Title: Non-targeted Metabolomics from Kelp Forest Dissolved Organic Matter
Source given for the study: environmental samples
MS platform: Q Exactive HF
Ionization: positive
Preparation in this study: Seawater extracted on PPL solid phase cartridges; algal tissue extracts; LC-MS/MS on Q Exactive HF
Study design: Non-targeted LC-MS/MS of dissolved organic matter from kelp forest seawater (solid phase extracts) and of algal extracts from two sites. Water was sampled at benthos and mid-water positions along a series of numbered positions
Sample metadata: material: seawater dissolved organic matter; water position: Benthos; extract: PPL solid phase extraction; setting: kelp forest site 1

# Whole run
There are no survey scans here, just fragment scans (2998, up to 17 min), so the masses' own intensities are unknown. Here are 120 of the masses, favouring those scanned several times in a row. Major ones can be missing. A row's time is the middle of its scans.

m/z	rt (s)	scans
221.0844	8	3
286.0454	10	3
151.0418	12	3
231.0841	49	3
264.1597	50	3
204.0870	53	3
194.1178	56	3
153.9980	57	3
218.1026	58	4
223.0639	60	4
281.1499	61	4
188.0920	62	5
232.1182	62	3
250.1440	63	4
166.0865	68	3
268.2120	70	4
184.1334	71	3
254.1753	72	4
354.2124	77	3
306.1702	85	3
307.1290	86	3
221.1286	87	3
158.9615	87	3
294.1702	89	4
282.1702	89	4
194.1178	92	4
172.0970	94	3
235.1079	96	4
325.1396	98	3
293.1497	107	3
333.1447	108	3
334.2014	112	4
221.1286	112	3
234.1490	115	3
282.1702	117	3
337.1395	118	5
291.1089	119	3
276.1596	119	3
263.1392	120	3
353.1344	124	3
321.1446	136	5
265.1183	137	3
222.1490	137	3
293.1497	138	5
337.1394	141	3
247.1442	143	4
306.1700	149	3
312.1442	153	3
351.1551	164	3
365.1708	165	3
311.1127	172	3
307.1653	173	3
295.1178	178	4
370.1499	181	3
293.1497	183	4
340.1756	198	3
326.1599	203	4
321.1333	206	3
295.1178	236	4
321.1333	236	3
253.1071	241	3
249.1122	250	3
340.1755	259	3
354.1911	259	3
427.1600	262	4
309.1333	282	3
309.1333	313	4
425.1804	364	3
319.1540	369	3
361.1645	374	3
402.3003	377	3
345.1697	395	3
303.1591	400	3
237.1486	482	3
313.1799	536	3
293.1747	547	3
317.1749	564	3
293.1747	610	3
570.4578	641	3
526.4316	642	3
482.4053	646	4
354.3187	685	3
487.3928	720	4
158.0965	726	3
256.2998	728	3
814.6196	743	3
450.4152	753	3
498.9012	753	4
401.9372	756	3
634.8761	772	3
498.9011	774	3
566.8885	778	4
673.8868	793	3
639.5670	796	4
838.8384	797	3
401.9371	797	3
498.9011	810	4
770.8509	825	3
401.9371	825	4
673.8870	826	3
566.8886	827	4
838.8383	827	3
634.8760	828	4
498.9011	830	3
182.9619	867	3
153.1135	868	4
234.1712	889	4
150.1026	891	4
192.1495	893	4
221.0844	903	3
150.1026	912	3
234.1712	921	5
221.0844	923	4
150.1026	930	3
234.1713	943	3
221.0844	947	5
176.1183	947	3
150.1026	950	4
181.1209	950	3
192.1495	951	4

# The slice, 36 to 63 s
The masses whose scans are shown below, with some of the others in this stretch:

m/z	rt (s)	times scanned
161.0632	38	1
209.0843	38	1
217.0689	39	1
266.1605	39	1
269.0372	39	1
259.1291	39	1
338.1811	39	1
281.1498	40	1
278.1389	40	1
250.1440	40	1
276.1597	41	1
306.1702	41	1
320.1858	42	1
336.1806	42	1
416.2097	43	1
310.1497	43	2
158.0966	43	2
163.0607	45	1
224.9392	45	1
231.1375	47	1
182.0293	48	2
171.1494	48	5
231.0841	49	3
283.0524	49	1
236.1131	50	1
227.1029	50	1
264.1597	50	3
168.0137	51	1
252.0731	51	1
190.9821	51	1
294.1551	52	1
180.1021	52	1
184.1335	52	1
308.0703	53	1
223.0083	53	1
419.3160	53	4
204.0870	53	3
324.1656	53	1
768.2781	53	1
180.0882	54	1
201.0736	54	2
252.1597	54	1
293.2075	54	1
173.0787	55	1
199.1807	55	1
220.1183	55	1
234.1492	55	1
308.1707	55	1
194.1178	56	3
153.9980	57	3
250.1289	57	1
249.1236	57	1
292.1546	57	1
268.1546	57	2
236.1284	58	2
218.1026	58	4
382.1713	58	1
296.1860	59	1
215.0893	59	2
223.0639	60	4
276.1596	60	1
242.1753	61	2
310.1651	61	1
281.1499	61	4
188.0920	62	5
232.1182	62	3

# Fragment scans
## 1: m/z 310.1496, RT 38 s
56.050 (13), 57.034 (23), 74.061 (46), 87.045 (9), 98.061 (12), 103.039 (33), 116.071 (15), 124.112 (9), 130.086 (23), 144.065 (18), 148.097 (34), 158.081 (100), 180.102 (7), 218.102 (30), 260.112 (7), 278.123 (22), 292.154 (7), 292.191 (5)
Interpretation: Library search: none. Formula candidates: C12H24NO8+ 0.86. Assuming C12H24NO8+: fragments: 278.123 C11H20NO7+, 218.102 C9H16NO5+, 180.102 C10H14NO2+, 158.081 C7H12NO3+, 103.039 C4H7O3+, 87.045 C4H7O2+, 57.034 C3H5O+. Neutral losses: CH4O to 278.123, C6H10O5 to 148.097, C6H12O6 to 130.086.

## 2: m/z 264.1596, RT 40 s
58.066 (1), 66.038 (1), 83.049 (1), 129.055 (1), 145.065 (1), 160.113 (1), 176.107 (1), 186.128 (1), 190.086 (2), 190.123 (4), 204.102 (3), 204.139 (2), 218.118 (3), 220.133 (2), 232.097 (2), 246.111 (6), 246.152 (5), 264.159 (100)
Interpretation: The ion is C15H22NO3+. Estimated probability 0.93.
Annotated peaks:
- 58.066 C3H8N+
- 83.049 C5H7O+ loss of C10H15NO2
- 129.055 C6H9O3+ loss of C9H13N
- 145.065 C10H9O+ loss of C5H13NO2
- 160.113 C11H14N+ loss of C4H8O3
- 176.107 C11H14NO+ loss of C4H8O2
- 186.128 C13H16N+ loss of C2H6O3
- 190.086 C11H12NO2+ loss of C4H10O
- 190.123 C12H16NO+ loss of C3H6O2
- 204.102 C12H14NO2+ loss of C3H8O
- 204.139 C13H18NO+ loss of C2H4O2
- 218.118 C13H16NO2+ loss of C2H6O
- 220.133 C13H18NO2+ loss of C2H4O
- 264.159 precursor

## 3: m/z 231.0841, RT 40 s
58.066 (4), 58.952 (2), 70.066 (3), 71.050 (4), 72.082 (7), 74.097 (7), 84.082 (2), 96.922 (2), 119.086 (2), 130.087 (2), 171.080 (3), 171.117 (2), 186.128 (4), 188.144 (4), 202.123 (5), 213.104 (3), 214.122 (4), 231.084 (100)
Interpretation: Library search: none. No confident formula. Small ions: 171.117 C13H15+, 119.086 C9H11+.

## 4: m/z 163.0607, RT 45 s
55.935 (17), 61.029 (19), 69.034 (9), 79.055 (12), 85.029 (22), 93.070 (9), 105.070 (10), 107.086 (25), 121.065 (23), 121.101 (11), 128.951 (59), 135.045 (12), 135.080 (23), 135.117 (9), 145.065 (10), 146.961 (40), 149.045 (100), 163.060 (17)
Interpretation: Tentative composition C6H11O5+. This scan alone may not settle the call.

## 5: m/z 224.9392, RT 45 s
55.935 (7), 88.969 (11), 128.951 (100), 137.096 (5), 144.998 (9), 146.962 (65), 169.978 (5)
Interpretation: Likely inorganic or metal-containing ion. Estimated probability 0.80.

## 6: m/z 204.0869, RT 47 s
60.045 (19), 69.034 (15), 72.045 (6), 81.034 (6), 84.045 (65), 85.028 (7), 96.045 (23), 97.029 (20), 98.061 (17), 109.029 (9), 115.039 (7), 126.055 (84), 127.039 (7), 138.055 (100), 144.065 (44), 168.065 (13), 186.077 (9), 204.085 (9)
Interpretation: C8H15NO6, seen as [M+H-H2O]+. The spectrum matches N-acetylglucosamine, CC(=O)NC1C(O)OC(CO)C(O)C1O (MSI level 2). Alternative with the same formula: N-Acetyl-D-Mannosamine (CC(=O)NC(C=O)C(O)C(O)C(O)CO). Class: Organic oxygen compounds > Organooxygen compounds.
Annotated peaks:
- 60.045 C2H6NO+ loss of C6H8O4
- 69.034 C4H5O+ loss of C4H9NO4
- 72.045 C3H6NO+ loss of C5H8O4
- 81.034 C5H5O+ loss of C3H9NO4
- 84.045 C4H6NO+ loss of C4H8O4
- 85.028 C4H5O2+ loss of C4H9NO3
- 96.045 C5H6NO+ loss of C3H8O4
- 97.029 C5H5O2+ loss of C3H9NO3
- 98.061 C5H8NO+ loss of C3H6O4
- 109.029 C6H5O2+
- 126.055 C6H8NO2+ loss of C2H6O3
- 127.039 C6H7O3+ loss of C2H7NO2
- 138.055 C7H8NO2+
- 144.065 C6H10NO3+ loss of C2H4O2
- 168.065 C8H10NO3+ loss of 2 H2O
- 186.077 C8H12NO4+ loss of H2O
- 204.085 precursor

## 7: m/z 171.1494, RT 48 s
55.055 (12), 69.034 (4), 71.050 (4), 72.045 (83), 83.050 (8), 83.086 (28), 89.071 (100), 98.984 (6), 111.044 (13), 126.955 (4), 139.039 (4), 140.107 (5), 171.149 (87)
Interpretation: [M+H]+ of C9H18N2O; a weak lead is 3-Cyclohexyl-1,1-dimethylurea, CN(C)C(=O)NC1CCCCC1 or something close to it. Estimated probability 0.51.
Annotated peaks:
- 55.055 C4H7+ loss of C5H12N2O
- 69.034 C4H5O+ loss of C5H14N2
- 71.050 C4H7O+ loss of C5H12N2
- 72.045 C3H6NO+ loss of C6H13N
- 83.050 C5H7O+ loss of C4H12N2
- 83.086 C6H11+ loss of C3H8N2O
- 89.071 C3H9N2O+ loss of C6H10
- 140.107 C8H14NO+ loss of CH5N
- 171.149 precursor
Candidates for C9H18N2O [M+H]+, with the chance of each:
- 0.27 3-Cyclohexyl-1,1-dimethylurea, CN(C)C(=O)NC1CCCCC1
- 0.73 something else

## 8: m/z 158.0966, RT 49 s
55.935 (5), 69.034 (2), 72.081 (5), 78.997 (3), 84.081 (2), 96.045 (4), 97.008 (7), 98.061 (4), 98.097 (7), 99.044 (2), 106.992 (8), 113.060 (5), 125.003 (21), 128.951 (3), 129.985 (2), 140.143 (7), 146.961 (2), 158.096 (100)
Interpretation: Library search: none. No confident formula.

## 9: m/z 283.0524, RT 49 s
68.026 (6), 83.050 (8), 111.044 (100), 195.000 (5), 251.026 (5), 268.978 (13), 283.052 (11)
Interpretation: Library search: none. Formula candidates: C17H12ClO2+ 0.40. Small ions: 83.050 C5H7O+.

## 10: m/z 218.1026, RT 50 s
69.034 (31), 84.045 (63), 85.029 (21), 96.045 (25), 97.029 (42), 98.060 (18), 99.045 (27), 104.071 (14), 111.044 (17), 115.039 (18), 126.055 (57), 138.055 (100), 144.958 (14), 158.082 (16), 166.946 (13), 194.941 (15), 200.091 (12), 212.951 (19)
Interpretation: The ion is C9H16NO5+. Estimated probability 1.00.
Annotated peaks:
- 69.034 C4H5O+ loss of C5H11NO4
- 84.045 C4H6NO+ loss of C5H10O4
- 85.029 C4H5O2+ loss of C5H11NO3
- 96.045 C5H6NO+ loss of C4H10O4
- 97.029 C5H5O2+ loss of C4H11NO3
- 98.060 C5H8NO+ loss of C4H8O4
- 99.045 C5H7O2+ loss of C4H9NO3
- 104.071 C4H10NO2+ loss of C5H6O3
- 111.044 C6H7O2+ loss of C3H9NO3
- 115.039 C5H7O3+ loss of C4H9NO2
- 126.055 C6H8NO2+ loss of C3H8O3
- 138.055 C7H8NO2+
- 158.082 C7H12NO3+ loss of C2H4O2

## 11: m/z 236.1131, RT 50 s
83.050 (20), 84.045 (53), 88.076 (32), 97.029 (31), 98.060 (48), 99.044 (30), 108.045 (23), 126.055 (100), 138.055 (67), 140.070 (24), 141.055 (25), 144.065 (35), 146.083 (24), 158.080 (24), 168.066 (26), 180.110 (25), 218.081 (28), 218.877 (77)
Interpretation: Tentative composition C9H18NO6+. Estimated probability 0.66.
Annotated peaks:
- 83.050 C5H7O+ loss of C4H11NO5
- 84.045 C4H6NO+ loss of C5H12O5
- 88.076 C4H10NO+ loss of C5H8O5
- 97.029 C5H5O2+
- 98.060 C5H8NO+ loss of C4H10O5
- 99.044 C5H7O2+ loss of C4H11NO4
- 108.045 C6H6NO+
- 126.055 C6H8NO2+
- 138.055 C7H8NO2+
- 140.070 C7H10NO2+
- 141.055 C7H9O3+
- 144.065 C6H10NO3+ loss of C3H8O3
- 168.066 C8H10NO3+
Candidates for C9H17NO6 [M+H]+, with the chance of each:
- 0.19 COC1C(O)C(CO)OC(O)C1NC(C)=O
- 0.14 Methyl 2-acetamido-2-deoxy-glucopyranoside, COC1OC(CO)C(O)C(O)C1NC(C)=O
- 0.05 COC1C(CO)OC(O)C(NC(C)=O)C1O
- 0.03 COC1OC(CO)C(NC(C)=O)C(O)C1O
- 0.03 CCC(=O)NC1C(O)OC(CO)C(O)C1O
- 0.56 something else

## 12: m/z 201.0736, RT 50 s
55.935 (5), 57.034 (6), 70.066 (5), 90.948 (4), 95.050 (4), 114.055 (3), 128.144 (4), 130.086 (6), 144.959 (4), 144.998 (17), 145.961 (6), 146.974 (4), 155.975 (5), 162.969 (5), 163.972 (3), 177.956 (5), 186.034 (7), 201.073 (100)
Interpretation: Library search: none. No confident formula. Small ions: 70.066 C4H8N+.

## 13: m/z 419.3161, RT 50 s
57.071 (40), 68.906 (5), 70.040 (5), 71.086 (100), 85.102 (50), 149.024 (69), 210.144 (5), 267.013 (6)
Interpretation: C26H43O4+; most likely C26H42O4 as [M+H]+. No structure assigned. Estimated probability 0.97. Class: Benzene and substituted derivatives.
Annotated peaks:
- 57.071 C4H9+
- 71.086 C5H11+
- 85.102 C6H13+
- 149.024 C8H5O3+

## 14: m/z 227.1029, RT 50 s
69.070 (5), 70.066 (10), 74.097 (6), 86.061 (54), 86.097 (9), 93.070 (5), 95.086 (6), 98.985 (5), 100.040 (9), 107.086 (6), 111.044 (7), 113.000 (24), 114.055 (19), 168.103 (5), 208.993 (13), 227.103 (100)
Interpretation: The ion is C10H15N2O4+. This scan alone may not settle the call. Estimated probability 0.91.
Annotated peaks:
- 69.070 C5H9+ loss of C5H6N2O4
- 70.066 C4H8N+ loss of C6H7NO4
- 74.097 C4H12N+ loss of C6H3NO4
- 86.061 C4H8NO+ loss of C6H7NO3
- 86.097 C5H12N+ loss of C5H3NO4
- 93.070 C7H9+ loss of C3H6N2O4
- 95.086 C7H11+ loss of C3H4N2O4
- 100.040 C4H6NO2+ loss of C6H9NO2
- 107.086 C8H11+ loss of C2H4N2O4
- 111.044 C6H7O2+ loss of C4H8N2O2
- 114.055 C5H8NO2+ loss of C5H7NO2
- 168.103 C9H14NO2+ loss of CHNO2
- 227.103 precursor

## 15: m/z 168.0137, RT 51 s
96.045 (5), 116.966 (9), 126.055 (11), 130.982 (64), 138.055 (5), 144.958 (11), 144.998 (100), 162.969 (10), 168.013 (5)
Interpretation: Likely inorganic or metal-containing ion. This scan alone may not settle the call. Estimated probability 0.78.

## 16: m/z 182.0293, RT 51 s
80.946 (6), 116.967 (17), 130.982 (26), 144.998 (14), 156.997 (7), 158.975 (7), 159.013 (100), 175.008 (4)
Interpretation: Likely inorganic or metal-containing ion. This scan alone may not settle the call. Estimated probability 0.78.

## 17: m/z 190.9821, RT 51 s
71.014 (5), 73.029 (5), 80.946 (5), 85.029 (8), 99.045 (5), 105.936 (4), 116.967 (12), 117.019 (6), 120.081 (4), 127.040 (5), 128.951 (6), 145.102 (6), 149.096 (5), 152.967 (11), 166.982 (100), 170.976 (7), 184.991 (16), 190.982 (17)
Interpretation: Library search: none. No confident formula.

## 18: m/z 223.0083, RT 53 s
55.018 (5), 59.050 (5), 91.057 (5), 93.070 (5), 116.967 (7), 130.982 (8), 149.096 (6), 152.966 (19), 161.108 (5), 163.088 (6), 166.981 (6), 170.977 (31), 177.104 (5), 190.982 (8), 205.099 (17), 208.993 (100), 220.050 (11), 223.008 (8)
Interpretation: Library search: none. No confident formula.

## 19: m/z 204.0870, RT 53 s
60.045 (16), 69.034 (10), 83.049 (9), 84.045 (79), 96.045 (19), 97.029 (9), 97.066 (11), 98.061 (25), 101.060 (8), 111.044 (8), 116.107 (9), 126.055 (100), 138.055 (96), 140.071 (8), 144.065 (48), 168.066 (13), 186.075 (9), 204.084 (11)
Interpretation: Putatively N-acetylglucosamine (C8H15NO6, [M+H-H2O]+): CC(=O)NC1C(O)OC(CO)C(O)C1O Ambiguous: N-Acetyl-D-Mannosamine (CC(=O)NC(C=O)C(O)C(O)C(O)CO) fits too. Compound class: Organic oxygen compounds > Organooxygen compounds.
Annotated peaks:
- 60.045 C2H6NO+ loss of C6H8O4
- 69.034 C4H5O+ loss of C4H9NO4
- 84.045 C4H6NO+ loss of C4H8O4
- 96.045 C5H6NO+ loss of C3H8O4
- 97.029 C5H5O2+ loss of C3H9NO3
- 98.061 C5H8NO+ loss of C3H6O4
- 126.055 C6H8NO2+ loss of C2H6O3
- 138.055 C7H8NO2+
- 144.065 C6H10NO3+ loss of C2H4O2
- 168.066 C8H10NO3+ loss of 2 H2O

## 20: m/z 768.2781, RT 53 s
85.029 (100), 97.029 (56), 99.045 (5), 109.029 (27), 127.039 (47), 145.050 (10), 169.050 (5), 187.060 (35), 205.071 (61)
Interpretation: [M+NH4]+ of C28H46O23; a weak lead is CC(=O)OCC1OC(O)C(O)C(OC2OC(CO)C(O)C(OC3OC(CO)C(O)C(OC(C)=O)C3OC3OC(CO)C(O)C(O)C3O)C2O)C1O or something close to it. Estimated probability 0.50. Class: Organooxygen compounds.
Annotated peaks:
- 85.029 C4H5O2+
- 97.029 C5H5O2+
- 99.045 C5H7O2+
- 109.029 C6H5O2+
- 127.039 C6H7O3+
- 145.050 C6H9O4+
- 169.050 C8H9O4+
- 187.060 C8H11O5+
- 205.071 C8H13O6+

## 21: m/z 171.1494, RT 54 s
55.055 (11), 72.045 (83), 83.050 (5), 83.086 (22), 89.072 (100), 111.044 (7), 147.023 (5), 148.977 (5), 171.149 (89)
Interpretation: C9H19N2O+; most likely C9H18N2O as [M+H]+. No structure assigned. Estimated probability 0.90.
Annotated peaks:
- 55.055 C4H7+ loss of C5H12N2O
- 72.045 C3H6NO+ loss of C6H13N
- 83.050 C5H7O+ loss of C4H12N2
- 83.086 C6H11+ loss of C3H8N2O
- 89.072 C3H9N2O+ loss of C6H10
- 171.149 precursor
Candidates for C9H18N2O [M+H]+, with the chance of each:
- 0.24 3-Cyclohexyl-1,1-dimethylurea, CN(C)C(=O)NC1CCCCC1
- 0.76 something else

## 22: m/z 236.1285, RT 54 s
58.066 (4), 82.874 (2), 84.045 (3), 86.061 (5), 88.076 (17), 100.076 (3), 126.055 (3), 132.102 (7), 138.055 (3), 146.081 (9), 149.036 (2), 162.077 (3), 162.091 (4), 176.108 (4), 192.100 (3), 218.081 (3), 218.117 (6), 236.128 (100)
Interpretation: The ion is C13H18NO3+. Estimated probability 0.95.
Annotated peaks:
- 58.066 C3H8N+ loss of C10H10O3
- 84.045 C4H6NO+ loss of C9H12O2
- 86.061 C4H8NO+ loss of C9H10O2
- 88.076 C4H10NO+ loss of C9H8O2
- 100.076 C5H10NO+ loss of C8H8O2
- 126.055 C6H8NO2+ loss of C7H10O
- 132.102 C6H14NO2+ loss of C7H4O
- 138.055 C7H8NO2+ loss of C6H10O
- 146.081 C6H12NO3+ loss of C7H6
- 162.091 C10H12NO+ loss of C3H6O2
- 176.108 C11H14NO+ loss of C2H4O2
- 218.117 C13H16NO2+ loss of H2O
- 236.128 precursor

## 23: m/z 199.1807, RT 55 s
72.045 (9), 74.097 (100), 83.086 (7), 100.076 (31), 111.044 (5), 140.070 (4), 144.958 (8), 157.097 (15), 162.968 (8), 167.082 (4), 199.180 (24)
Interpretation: C11H23N2O+; most likely C11H22N2O as [M+H]+. No structure assigned. Estimated probability 0.92. Class: Organic carbonic acids and derivatives.
Annotated peaks:
- 72.045 C3H6NO+ loss of C8H17N
- 74.097 C4H12N+ loss of C7H11NO
- 83.086 C6H11+ loss of C5H12N2O
- 100.076 C5H10NO+ loss of C6H13N
- 199.180 precursor
Candidates for C11H22N2O [M+H]+, with the chance of each:
- 0.20 3-cyclohexyl-1,1-diethylurea, CCN(CC)C(=O)NC1CCCCC1
- 0.80 something else

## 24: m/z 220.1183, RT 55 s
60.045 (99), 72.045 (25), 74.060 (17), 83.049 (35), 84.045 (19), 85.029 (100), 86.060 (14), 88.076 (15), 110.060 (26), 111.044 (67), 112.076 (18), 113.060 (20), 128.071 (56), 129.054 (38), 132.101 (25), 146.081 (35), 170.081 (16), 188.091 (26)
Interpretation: C9H18NO5+; most likely C9H17NO5 as [M+H]+. No structure assigned. Estimated probability 0.95. Class: Organooxygen compounds.
Annotated peaks:
- 60.045 C2H6NO+ loss of C7H12O4
- 72.045 C3H6NO+ loss of C6H12O4
- 74.060 C3H8NO+ loss of C6H10O4
- 83.049 C5H7O+ loss of C4H11NO4
- 84.045 C4H6NO+ loss of C5H12O4
- 85.029 C4H5O2+ loss of C5H13NO3
- 86.060 C4H8NO+ loss of C5H10O4
- 88.076 C4H10NO+ loss of C5H8O4
- 110.060 C6H8NO+
- 111.044 C6H7O2+
- 112.076 C6H10NO+ loss of C3H8O4
- 113.060 C6H9O2+ loss of C3H9NO3
- 128.071 C6H10NO2+ loss of C3H8O3
- 129.054 C6H9O3+ loss of C3H9NO2
- 146.081 C6H12NO3+ loss of C3H6O2
- 170.081 C8H12NO3+

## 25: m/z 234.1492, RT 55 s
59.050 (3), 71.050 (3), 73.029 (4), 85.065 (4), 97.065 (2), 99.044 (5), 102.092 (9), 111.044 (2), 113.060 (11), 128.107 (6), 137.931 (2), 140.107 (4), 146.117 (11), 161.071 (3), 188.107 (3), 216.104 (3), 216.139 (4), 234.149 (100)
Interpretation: Tentative composition C14H20NO2+. Estimated probability 0.90.
Annotated peaks:
- 59.050 C3H7O+ loss of C11H13NO
- 71.050 C4H7O+ loss of C10H13NO
- 73.029 C3H5O2+ loss of C11H15N
- 85.065 C5H9O+ loss of C9H11NO
- 97.065 C6H9O+ loss of C8H11NO
- 99.044 C5H7O2+ loss of C9H13N
- 102.092 C5H12NO+ loss of C9H8O
- 111.044 C6H7O2+ loss of C8H13N
- 113.060 C6H9O2+ loss of C8H11N
- 128.107 C7H14NO+ loss of C7H6O
- 140.107 C8H14NO+ loss of C6H6O
- 146.117 C7H16NO2+ loss of C7H4
- 188.107 C12H14NO+ loss of C2H6O
- 216.139 C14H18NO+ loss of H2O
- 234.149 precursor

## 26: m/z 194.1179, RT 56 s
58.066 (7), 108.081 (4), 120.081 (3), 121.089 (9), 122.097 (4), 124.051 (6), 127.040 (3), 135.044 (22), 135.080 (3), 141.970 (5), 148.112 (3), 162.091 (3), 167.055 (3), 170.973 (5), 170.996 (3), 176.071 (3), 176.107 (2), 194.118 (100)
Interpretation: The ion is C11H16NO2+. Estimated probability 0.91.
Annotated peaks:
- 58.066 C3H8N+ loss of C8H8O2
- 108.081 C7H10N+ loss of C4H6O2
- 120.081 C8H10N+ loss of C3H6O2
- 121.089 C8H11N+•
- 122.097 C8H12N+ loss of C3H4O2
- 135.044 C8H7O2+ loss of C3H9N
- 135.080 C9H11O+ loss of C2H5NO
- 148.112 C10H14N+ loss of CH2O2
- 162.091 C10H12NO+ loss of CH4O
- 176.107 C11H14NO+ loss of H2O
- 194.118 precursor

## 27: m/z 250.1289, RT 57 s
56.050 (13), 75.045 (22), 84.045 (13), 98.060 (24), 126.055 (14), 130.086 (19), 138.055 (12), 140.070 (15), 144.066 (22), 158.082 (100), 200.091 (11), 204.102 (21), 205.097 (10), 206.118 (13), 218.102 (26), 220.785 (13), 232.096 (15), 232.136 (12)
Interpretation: C10H20NO6+; most likely C10H19NO6 as [M+H]+. No structure assigned. Estimated probability 0.86.
Annotated peaks:
- 56.050 C3H6N+ loss of C7H14O6
- 75.045 C3H7O2+ loss of C7H13NO4
- 84.045 C4H6NO+ loss of C6H14O5
- 98.060 C5H8NO+ loss of C5H12O5
- 126.055 C6H8NO2+
- 130.086 C6H12NO2+ loss of C4H8O4
- 138.055 C7H8NO2+
- 140.070 C7H10NO2+
- 144.066 C6H10NO3+ loss of C4H10O3
- 158.082 C7H12NO3+ loss of C3H8O3
- 218.102 C9H16NO5+ loss of CH4O
Candidates for C10H19NO6 [M+H]+, with the chance of each:
- 0.10 COC1OC(CO)C(O)C(OC)C1NC(C)=O
- 0.06 COC1OC(CO)C(OC)C(O)C1NC(C)=O
- 0.84 something else

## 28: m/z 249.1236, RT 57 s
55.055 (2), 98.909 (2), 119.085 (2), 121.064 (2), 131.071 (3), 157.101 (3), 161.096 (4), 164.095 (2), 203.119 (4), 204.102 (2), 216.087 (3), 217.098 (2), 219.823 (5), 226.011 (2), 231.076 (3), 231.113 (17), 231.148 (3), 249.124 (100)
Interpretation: Tentative composition C13H17N2O3+. Estimated probability 0.74.
Annotated peaks:
- 55.055 C4H7+ loss of C9H10N2O3
- 119.085 C9H11+ loss of C4H6N2O3
- 121.064 C8H9O+ loss of C5H8N2O2
- 131.071 C6H11O3+ loss of C7H6N2
- 157.101 C12H13+ loss of CH4N2O3
- 161.096 C11H13O+ loss of C2H4N2O2
- 164.095 C9H12N2O+•
- 203.119 C12H15N2O+ loss of CH2O2
- 204.102 C12H14NO2+ loss of CH3NO
- 217.098 C12H13N2O2+ loss of CH4O
- 231.113 C13H15N2O2+ loss of H2O
- 249.124 precursor

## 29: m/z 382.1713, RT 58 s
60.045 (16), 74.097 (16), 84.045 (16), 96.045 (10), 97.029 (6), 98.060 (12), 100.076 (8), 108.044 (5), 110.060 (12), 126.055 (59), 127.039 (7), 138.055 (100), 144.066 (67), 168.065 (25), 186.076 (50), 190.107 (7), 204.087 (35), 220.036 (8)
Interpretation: C15H28NO10+; most likely C15H27NO10 as [M+H]+. No structure assigned. Estimated probability 0.97. Class: Organooxygen compounds.
Annotated peaks:
- 60.045 C2H6NO+
- 74.097 C4H12N+
- 84.045 C4H6NO+
- 96.045 C5H6NO+
- 97.029 C5H5O2+
- 98.060 C5H8NO+
- 100.076 C5H10NO+
- 108.044 C6H6NO+
- 110.060 C6H8NO+
- 126.055 C6H8NO2+
- 127.039 C6H7O3+
- 138.055 C7H8NO2+
- 144.066 C6H10NO3+
- 168.065 C8H10NO3+
- 186.076 C8H12NO4+ loss of C7H16O6
- 190.107 C8H16NO4+ loss of C7H12O6
- 204.087 C8H14NO5+ loss of C7H14O5

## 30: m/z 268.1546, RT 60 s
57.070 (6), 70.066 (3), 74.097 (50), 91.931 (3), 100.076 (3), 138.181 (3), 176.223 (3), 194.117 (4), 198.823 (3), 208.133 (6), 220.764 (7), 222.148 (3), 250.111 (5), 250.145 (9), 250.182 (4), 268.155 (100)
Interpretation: The ion is C14H22NO4+. Estimated probability 0.99.
Annotated peaks:
- 57.070 C4H9+
- 70.066 C4H8N+ loss of C10H14O4
- 74.097 C4H12N+ loss of C10H10O4
- 100.076 C5H10NO+ loss of C9H12O3
- 208.133 C12H18NO2+ loss of C2H4O2
- 250.145 C14H20NO3+ loss of H2O
- 268.155 precursor

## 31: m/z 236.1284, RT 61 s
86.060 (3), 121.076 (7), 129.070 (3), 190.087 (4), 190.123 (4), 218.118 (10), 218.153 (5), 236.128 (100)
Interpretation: The ion is C13H18NO3+. Estimated probability 0.92.
Annotated peaks:
- 86.060 C4H8NO+ loss of C9H10O2
- 129.070 C10H9+ loss of C3H9NO3
- 190.087 C11H12NO2+ loss of C2H6O
- 190.123 C12H16NO+ loss of CH2O2
- 218.118 C13H16NO2+ loss of H2O
- 236.128 precursor
Candidates for C13H17NO3 [M+H]+, with the chance of each:
- 0.16 Virosine B, O=C1C=C2CC3C(O)CC2(O1)C1CCCCN31
- 0.07 O=C1C=C2C(O)CC3CC2(O1)C1CCCCN31
- 0.77 something else

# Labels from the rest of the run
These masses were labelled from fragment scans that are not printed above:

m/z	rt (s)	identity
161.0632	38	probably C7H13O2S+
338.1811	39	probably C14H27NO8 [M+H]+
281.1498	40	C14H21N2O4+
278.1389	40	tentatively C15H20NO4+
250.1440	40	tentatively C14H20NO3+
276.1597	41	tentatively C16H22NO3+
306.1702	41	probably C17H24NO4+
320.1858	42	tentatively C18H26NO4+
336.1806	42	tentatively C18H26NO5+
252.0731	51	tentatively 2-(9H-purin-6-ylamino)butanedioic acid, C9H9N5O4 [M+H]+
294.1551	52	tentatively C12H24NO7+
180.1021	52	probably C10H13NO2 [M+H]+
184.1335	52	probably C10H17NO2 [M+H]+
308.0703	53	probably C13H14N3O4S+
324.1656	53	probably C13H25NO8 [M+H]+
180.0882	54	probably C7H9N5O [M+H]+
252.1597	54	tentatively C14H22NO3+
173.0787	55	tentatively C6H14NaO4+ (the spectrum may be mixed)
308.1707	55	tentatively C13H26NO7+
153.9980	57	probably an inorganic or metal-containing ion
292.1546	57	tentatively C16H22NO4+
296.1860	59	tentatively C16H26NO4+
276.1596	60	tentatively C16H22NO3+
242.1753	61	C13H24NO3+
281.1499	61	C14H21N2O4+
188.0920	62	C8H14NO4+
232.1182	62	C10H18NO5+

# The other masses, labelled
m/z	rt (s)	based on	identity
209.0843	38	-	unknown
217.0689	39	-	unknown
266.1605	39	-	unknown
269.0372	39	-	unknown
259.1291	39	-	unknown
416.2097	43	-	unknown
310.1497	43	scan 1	unknown
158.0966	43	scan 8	unknown
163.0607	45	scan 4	tentatively C6H11O5+
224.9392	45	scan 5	probably an inorganic or metal-containing ion
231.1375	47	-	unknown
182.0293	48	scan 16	probably an inorganic or metal-containing ion
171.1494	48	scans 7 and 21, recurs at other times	tentatively 3-Cyclohexyl-1,1-dimethylurea or an isomer, C9H18N2O [M+H]+ (perhaps background, or a peak's tail)
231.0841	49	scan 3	unknown
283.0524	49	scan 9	unknown
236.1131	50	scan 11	tentatively C9H18NO6+
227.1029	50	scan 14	probably C10H15N2O4+
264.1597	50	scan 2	C15H22NO3+
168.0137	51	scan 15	probably an inorganic or metal-containing ion
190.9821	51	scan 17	unknown
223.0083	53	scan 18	unknown
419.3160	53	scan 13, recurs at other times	probably C26H42O4 [M+H]+ (perhaps background, or a peak's tail)
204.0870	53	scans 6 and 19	putatively N-acetylglucosamine or an isomer, C8H15NO6 [M+H-H2O]+
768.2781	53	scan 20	tentatively CC(=O)OCC1OC(O)C(O)C(OC2OC(CO)C(O)C(OC3OC(CO)C(O)C(OC(C)=O)C3OC3OC(CO)C(O)C(O)C3O)C2O)C1O or an isomer, C28H46O23 [M+NH4]+
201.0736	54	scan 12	unknown
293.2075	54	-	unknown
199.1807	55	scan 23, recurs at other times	probably C11H22N2O [M+H]+ (perhaps background, or a peak's tail)
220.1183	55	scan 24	probably C9H17NO5 [M+H]+
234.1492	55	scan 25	tentatively C14H20NO2+
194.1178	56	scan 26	C11H16NO2+
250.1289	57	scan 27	probably C10H19NO6 [M+H]+
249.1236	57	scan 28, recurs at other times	tentatively C13H17N2O3+ (perhaps background, or a peak's tail)
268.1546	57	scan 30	C14H22NO4+
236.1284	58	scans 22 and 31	C13H18NO3+
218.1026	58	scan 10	C9H16NO5+
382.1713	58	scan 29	probably C15H27NO10 [M+H]+
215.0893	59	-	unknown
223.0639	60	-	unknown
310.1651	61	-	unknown